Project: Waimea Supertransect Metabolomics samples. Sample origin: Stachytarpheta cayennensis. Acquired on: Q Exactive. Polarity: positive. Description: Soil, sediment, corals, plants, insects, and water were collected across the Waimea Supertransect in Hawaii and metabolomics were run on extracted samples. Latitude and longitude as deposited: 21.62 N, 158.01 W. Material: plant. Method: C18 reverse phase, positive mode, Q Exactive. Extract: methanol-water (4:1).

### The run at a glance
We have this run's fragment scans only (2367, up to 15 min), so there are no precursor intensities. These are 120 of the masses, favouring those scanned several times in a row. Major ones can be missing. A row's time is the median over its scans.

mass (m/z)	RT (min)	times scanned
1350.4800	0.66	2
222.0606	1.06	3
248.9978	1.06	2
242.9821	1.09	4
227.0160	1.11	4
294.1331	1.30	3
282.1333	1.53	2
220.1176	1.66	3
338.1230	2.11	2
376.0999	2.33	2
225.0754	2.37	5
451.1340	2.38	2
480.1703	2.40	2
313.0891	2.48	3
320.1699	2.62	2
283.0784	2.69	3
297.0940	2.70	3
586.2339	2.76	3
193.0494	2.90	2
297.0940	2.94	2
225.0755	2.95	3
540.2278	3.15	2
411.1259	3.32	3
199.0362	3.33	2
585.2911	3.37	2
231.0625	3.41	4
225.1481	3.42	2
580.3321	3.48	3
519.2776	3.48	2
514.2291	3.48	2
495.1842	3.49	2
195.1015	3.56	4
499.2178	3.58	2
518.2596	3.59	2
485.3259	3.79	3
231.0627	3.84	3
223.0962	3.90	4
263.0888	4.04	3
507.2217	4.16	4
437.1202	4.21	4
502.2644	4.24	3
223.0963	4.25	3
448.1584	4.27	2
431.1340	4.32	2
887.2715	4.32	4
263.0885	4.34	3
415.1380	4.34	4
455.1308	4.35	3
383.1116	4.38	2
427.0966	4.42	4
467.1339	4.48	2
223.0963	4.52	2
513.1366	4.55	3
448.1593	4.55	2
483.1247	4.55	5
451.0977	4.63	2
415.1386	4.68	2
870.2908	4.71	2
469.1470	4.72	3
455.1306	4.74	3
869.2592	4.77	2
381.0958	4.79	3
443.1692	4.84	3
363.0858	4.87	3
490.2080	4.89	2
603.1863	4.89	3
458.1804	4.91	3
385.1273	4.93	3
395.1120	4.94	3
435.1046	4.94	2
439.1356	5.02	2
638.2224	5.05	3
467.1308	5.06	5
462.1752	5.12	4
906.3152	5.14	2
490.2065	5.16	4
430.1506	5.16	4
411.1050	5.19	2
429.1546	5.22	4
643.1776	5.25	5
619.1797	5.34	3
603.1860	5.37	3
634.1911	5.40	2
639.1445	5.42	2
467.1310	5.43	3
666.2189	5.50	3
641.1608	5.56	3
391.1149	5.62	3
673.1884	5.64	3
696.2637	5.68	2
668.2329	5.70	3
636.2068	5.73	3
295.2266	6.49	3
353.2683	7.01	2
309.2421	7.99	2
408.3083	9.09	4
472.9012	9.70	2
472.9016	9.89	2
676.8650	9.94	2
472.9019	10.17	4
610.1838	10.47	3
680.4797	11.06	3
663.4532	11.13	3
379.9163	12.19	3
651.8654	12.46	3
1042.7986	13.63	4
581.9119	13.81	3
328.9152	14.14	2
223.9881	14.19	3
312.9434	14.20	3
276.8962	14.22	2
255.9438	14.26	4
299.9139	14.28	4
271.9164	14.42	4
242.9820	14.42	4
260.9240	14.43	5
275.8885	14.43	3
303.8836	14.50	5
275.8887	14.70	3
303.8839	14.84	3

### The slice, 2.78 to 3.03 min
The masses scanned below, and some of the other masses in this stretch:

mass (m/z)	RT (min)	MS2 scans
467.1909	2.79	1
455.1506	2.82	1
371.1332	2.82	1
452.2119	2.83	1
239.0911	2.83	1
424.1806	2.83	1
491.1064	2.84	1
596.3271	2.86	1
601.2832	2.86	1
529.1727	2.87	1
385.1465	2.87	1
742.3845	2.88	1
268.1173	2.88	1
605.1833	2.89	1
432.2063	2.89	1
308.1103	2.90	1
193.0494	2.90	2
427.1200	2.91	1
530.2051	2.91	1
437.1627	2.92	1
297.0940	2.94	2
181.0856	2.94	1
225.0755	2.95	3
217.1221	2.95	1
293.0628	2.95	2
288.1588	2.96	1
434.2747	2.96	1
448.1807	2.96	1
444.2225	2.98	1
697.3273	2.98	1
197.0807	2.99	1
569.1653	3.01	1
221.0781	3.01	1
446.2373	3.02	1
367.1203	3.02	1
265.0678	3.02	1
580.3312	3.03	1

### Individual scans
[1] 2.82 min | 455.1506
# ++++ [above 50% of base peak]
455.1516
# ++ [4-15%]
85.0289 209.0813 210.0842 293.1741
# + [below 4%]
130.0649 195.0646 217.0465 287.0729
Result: Small ions: 130.0649 C9H8N+, 85.0289 C4H5O2+.

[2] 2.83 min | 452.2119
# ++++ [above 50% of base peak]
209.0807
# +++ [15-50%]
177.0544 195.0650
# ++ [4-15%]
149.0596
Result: Tentatively 7-O-Ethylmorroniside, CCOC1CC2C(C(=O)OC)=COC(OC3OC(CO)C(O)C(O)C3O)C2C(C)O1 or a related isomer (C19H30O11, [M+NH4]+). Confidence 0.51. Class: Prenol lipids.
Peaks: m/z 209.0807 C11H13O4+; m/z 195.0650 C10H11O4+; m/z 177.0544 C10H9O3+; m/z 149.0596 C9H9O2+
Possible structures for C19H30O11 [M+NH4]+ (probability): 7-O-Ethylmorroniside, CCOC1CC2C(C(=O)OC)=COC(OC3OC(CO)C(O)C(O)C3O)C2C(C)O1 0.36; Secologanin dimethyl acetal, C=CC1C(OC2OC(CO)C(O)C(O)C2O)OC=C(C(=O)OC)C1CC(OC)OC 0.04; CCOC1CC(C)(O)C2C(OC3OC(CO)C(O)C(O)C3O)OC=C(C(=O)OC)C12 (in silico) 0.04; CCOC1(C)CC(O)C2C(C(=O)OC)=COC(OC3OC(CO)C(O)C(O)C3O)C21 (in silico) 0.03; not listed 0.53

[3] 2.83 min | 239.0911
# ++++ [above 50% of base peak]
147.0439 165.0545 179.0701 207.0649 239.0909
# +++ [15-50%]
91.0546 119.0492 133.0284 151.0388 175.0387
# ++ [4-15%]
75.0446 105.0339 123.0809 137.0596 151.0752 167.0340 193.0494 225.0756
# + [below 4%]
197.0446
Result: The ion is C12H15O5+. Confidence 1.00.
Peaks: m/z 239.0909 precursor; m/z 225.0756 C11H13O5+; m/z 207.0649 C11H11O4+; m/z 197.0446 C9H9O5+; m/z 193.0494 C10H9O4+; m/z 179.0701 C10H11O3+; m/z 175.0387 C10H7O3+; m/z 167.0340 C8H7O4+; m/z 165.0545 C9H9O3+; m/z 151.0752 C9H11O2+; m/z 151.0388 C8H7O3+; m/z 147.0439 C9H7O2+; m/z 137.0596 C8H9O2+; m/z 133.0284 C8H5O2+; m/z 123.0809 C8H11O+; m/z 119.0492 C8H7O+; m/z 105.0339 C7H5O+; m/z 91.0546 C7H7+; m/z 75.0446 C3H7O2+

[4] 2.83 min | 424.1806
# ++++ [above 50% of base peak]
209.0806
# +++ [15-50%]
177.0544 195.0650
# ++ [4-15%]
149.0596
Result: Likely formula C17H26O11 ([M+NH4]+, ion C17H30NO11+). Confidence 0.99. Class: Prenol lipids.
Peaks: m/z 209.0806 C11H13O4+; m/z 195.0650 C10H11O4+; m/z 177.0544 C10H9O3+; m/z 149.0596 C9H9O2+
Possible structures for C17H26O11 [M+NH4]+ (probability): Ipolamiide, COC(=O)C1=COC(OC2OC(CO)C(O)C(O)C2O)C2C(C)(O)CCC12O 0.29; 5,9-epi-penstemoside, COC(=O)C1=COC(OC2OC(CO)C(O)C(O)C2O)C2C(C)CC(O)C12O 0.06; Shanzhiside methyl ester, COC(=O)C1=COC(OC2OC(CO)C(O)C(O)C2O)C2C1C(O)CC2(C)O 0.06; not listed 0.59

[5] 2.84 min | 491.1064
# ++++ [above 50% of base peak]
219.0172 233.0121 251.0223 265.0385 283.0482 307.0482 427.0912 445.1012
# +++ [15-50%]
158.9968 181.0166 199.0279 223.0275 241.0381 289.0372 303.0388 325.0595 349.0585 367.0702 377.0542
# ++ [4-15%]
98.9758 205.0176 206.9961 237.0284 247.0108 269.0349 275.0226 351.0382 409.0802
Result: Reads as metal adduct ion. Confidence 0.52.

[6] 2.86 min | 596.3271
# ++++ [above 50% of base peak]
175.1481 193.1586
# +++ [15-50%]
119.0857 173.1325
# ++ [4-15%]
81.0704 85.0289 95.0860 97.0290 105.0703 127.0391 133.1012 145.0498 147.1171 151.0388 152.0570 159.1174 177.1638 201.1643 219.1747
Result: Likely formula C27H46O13 ([M+NH4]+, ion C27H50NO13+). Confidence 0.98.
Peaks: m/z 219.1747 C15H23O+; m/z 201.1643 C15H21+; m/z 193.1586 C13H21O+; m/z 177.1638 C13H21+; m/z 175.1481 C13H19+; m/z 173.1325 C13H17+; m/z 159.1174 C12H15+; m/z 151.0388 C8H7O3+; m/z 147.1171 C11H15+; m/z 145.0498 C6H9O4+; m/z 133.1012 C10H13+; m/z 127.0391 C6H7O3+; m/z 119.0857 C9H11+; m/z 105.0703 C8H9+; m/z 97.0290 C5H5O2+; m/z 95.0860 C7H11+; m/z 85.0289 C4H5O2+; m/z 81.0704 C6H9+

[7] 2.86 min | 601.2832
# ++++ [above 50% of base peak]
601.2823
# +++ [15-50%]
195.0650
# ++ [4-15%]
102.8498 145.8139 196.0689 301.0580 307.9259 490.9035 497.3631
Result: Appears at about the same time as scan 6, and together they fit one molecule, C27H46O13, as [M+NH4]+ there and [M+Na]+ here. That would make the ion C27H46NaO13+.

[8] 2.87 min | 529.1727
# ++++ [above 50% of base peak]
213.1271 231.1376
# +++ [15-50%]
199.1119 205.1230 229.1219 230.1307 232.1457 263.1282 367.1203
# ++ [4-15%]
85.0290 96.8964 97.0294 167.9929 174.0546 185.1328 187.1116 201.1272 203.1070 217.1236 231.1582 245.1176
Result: Precursor loses C6H10O5 to 367.1203. Small ions: 85.0290 C4H5O2+.

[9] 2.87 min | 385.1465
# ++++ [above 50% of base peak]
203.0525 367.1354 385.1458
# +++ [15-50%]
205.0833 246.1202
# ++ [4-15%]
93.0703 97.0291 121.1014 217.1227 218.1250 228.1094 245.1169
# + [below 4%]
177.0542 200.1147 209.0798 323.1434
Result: The ion is C16H26NaO9+. Confidence 1.00.
Peaks: m/z 385.1458 precursor; m/z 245.1169 C15H17O3+; m/z 217.1227 C14H17O2+; m/z 205.0833 C10H14NaO3+; m/z 203.0525 C6H12NaO6+; m/z 177.0542 C10H9O3+; m/z 121.1014 C9H13+; m/z 97.0291 C5H5O2+; m/z 93.0703 C7H9+

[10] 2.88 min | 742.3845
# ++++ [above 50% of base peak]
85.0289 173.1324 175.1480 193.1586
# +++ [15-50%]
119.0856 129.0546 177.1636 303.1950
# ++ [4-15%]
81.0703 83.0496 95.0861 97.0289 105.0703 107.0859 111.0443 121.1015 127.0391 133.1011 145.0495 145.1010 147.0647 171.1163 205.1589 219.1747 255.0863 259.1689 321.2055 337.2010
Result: Likely formula C33H56O17 ([M+NH4]+, ion C33H60NO17+). Confidence 0.94.
Peaks: m/z 337.2010 C19H29O5+; m/z 321.2055 C19H29O4+; m/z 303.1950 C19H27O3+; m/z 259.1689 C17H23O2+; m/z 255.0863 C12H15O6+; m/z 219.1747 C15H23O+; m/z 205.1589 C14H21O+; m/z 193.1586 C13H21O+; m/z 177.1636 C13H21+; m/z 175.1480 C13H19+; m/z 173.1324 C13H17+; m/z 171.1163 C13H15+; m/z 147.0647 C6H11O4+; m/z 145.1010 C11H13+; m/z 145.0495 C6H9O4+; m/z 133.1011 C10H13+; m/z 129.0546 C6H9O3+; m/z 127.0391 C6H7O3+; m/z 121.1015 C9H13+; m/z 119.0856 C9H11+; m/z 111.0443 C6H7O2+; m/z 107.0859 C8H11+; m/z 105.0703 C8H9+; m/z 97.0289 C5H5O2+; m/z 95.0861 C7H11+; m/z 85.0289 C4H5O2+; m/z 83.0496 C5H7O+; m/z 81.0703 C6H9+

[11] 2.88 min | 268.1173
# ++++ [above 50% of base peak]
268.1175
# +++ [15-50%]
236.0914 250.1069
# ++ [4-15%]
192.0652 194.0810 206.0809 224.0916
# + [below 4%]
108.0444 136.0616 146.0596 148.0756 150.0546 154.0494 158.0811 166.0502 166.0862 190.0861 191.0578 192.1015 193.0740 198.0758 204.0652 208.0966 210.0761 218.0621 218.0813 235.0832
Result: The ion is C13H18NO5+. Confidence 1.00.
Peaks: m/z 268.1175 precursor; m/z 250.1069 C13H16NO4+; m/z 236.0914 C12H14NO4+; m/z 224.0916 C11H14NO4+; m/z 218.0813 C12H12NO3+; m/z 210.0761 C10H12NO4+; m/z 208.0966 C11H14NO3+; m/z 206.0809 C11H12NO3+; m/z 204.0652 C11H10NO3+; m/z 198.0758 C9H12NO4+; m/z 194.0810 C10H12NO3+; m/z 192.1015 C11H14NO2+; m/z 192.0652 C10H10NO3+; m/z 190.0861 C11H12NO2+; m/z 166.0862 C9H12NO2+; m/z 166.0502 C8H8NO3+; m/z 158.0811 C7H12NO3+; m/z 154.0494 C7H8NO3+; m/z 150.0546 C8H8NO2+; m/z 148.0756 C9H10NO+; m/z 146.0596 C9H8NO+; m/z 136.0616 C4H10NO4+; m/z 108.0444 C6H6NO+

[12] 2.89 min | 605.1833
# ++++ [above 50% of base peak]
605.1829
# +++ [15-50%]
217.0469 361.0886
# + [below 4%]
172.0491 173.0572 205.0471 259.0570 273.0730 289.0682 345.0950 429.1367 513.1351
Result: Likely formula C27H34O14 ([M+Na]+, ion C27H34NaO14+). Confidence 0.72.
Peaks: m/z 605.1829 precursor; m/z 429.1367 C17H26NaO11+; m/z 345.0950 C16H18NaO7+; m/z 289.0682 C13H14NaO6+; m/z 273.0730 C13H14NaO5+; m/z 217.0469 C10H10NaO4+; m/z 205.0471 C9H10NaO4+; m/z 173.0572 C9H10NaO2+

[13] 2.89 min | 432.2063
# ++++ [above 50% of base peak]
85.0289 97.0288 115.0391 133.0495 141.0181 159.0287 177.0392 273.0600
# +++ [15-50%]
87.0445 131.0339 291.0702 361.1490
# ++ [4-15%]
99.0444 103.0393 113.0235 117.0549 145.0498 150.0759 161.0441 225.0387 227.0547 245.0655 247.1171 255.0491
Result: Likely formula C16H30O12 ([M+NH4]+, ion C16H34NO12+). Confidence 0.74.
Peaks: m/z 361.1490 C16H25O9+; m/z 227.0547 C10H11O6+; m/z 225.0387 C10H9O6+; m/z 177.0392 C6H9O6+; m/z 161.0441 C6H9O5+; m/z 159.0287 C6H7O5+; m/z 150.0759 C5H12NO4+; m/z 145.0498 C6H9O4+; m/z 141.0181 C6H5O4+; m/z 133.0495 C5H9O4+; m/z 131.0339 C5H7O4+; m/z 117.0549 C5H9O3+; m/z 115.0391 C5H7O3+; m/z 113.0235 C5H5O3+; m/z 103.0393 C4H7O3+; m/z 99.0444 C5H7O2+; m/z 97.0288 C5H5O2+; m/z 87.0445 C4H7O2+; m/z 85.0289 C4H5O2+

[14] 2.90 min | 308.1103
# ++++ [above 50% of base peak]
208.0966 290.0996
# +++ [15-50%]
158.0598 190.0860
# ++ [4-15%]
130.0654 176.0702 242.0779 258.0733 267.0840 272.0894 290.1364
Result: Likely calcium adduct ion: CaC7H23N3O6Na+. Confidence 0.51.

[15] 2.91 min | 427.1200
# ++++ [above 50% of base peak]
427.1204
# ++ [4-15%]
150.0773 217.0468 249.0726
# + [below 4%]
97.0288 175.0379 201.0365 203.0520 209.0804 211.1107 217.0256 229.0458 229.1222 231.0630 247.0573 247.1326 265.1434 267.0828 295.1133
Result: Likely formula C17H24O11 ([M+Na]+, ion C17H24NaO11+).

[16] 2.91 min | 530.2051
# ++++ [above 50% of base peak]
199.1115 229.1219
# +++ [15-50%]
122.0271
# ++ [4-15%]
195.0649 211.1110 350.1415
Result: Likely formula C24H35NO10S ([M+H]+, ion C24H36NO10S+). Confidence 0.86. Class: Organooxygen compounds.
Peaks: m/z 350.1415 C18H24NO4S+; m/z 229.1219 C15H17O2+; m/z 199.1115 C14H15O+; m/z 195.0649 C10H11O4+; m/z 122.0271 C3H8NO2S+

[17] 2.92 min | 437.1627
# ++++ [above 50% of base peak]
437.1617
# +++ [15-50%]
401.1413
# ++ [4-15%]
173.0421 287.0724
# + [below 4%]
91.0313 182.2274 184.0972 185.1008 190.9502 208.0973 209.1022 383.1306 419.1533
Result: Elutes with scan 13, and together they fit one molecule, C16H30O12, as [M+NH4]+ there and [M+Na]+ here. So this ion is probably C16H30NaO12+.
Peaks: m/z 437.1617 precursor; m/z 419.1533 C16H28NaO11+; m/z 209.1022 C8H17O6+; m/z 173.0421 C5H10NaO5+

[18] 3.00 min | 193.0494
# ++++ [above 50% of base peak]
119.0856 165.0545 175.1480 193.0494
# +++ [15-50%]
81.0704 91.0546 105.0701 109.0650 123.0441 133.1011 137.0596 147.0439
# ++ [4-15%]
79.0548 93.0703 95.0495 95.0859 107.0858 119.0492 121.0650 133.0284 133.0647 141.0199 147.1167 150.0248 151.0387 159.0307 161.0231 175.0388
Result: The ion is C10H9O4+. May be an in-source fragment. Confidence 0.99.
Peaks: m/z 193.0494 precursor; m/z 175.0388 C10H7O3+; m/z 165.0545 C9H9O3+; m/z 161.0231 C9H5O3+; m/z 151.0387 C8H7O3+; m/z 147.0439 C9H7O2+; m/z 137.0596 C8H9O2+; m/z 133.0284 C8H5O2+; m/z 123.0441 C7H7O2+; m/z 121.0650 C8H9O+; m/z 119.0492 C8H7O+; m/z 109.0650 C7H9O+; m/z 105.0701 C8H9+; m/z 95.0495 C6H7O+; m/z 93.0703 C7H9+; m/z 91.0546 C7H7+; m/z 79.0548 C6H7+

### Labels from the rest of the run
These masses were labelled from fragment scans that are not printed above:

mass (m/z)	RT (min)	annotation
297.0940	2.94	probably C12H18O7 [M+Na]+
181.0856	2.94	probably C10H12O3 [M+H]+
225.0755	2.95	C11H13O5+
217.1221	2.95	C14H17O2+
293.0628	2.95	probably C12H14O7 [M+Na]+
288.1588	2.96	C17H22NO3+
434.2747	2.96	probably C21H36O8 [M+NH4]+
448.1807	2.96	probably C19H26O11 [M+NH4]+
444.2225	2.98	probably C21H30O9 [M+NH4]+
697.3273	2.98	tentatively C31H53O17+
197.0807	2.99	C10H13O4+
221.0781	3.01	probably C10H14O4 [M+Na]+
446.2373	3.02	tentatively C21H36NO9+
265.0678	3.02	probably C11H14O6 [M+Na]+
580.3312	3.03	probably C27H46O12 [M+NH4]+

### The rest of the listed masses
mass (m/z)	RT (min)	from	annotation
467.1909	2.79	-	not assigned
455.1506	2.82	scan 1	not assigned
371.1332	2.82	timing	probably [M+H-2H2O]+ of the molecule that gives 424.1806 (C17H26O11)
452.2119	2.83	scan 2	tentatively 7-O-Ethylmorroniside or an isomer, C19H30O11 [M+NH4]+
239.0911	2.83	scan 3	C12H15O5+
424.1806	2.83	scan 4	probably C17H26O11 [M+NH4]+
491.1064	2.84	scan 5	probably a metal adduct ion
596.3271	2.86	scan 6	probably C27H46O13 [M+NH4]+
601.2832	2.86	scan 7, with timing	probably [M+Na]+ of the molecule that gives 596.3271 (C27H46O13)
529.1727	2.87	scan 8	not assigned
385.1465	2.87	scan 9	C16H26NaO9+
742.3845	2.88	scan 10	probably C33H56O17 [M+NH4]+
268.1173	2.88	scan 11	C13H18NO5+
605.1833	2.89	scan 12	probably C27H34O14 [M+Na]+
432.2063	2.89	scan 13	probably C16H30O12 [M+NH4]+
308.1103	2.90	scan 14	probably a calcium adduct ion
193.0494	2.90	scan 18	C10H9O4+
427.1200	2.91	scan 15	probably C17H24O11 [M+Na]+
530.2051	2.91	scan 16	probably C24H35NO10S [M+H]+
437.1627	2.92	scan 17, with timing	probably [M+Na]+ of the molecule that gives 432.2063 (C16H30O12)
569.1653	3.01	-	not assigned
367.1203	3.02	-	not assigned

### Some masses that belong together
- At 2.83 min, 2 masses probably come from one molecule, C17H26O11: 424.1806 [M+NH4]+ and 371.1332 [M+H-2H2O]+.
- At 2.86 min, 2 masses probably come from one molecule, C27H46O13: 596.3271 [M+NH4]+ and 601.2832 [M+Na]+.
- At 2.89 min, 2 masses probably come from one molecule, C16H30O12: 432.2063 [M+NH4]+ and 437.1627 [M+Na]+.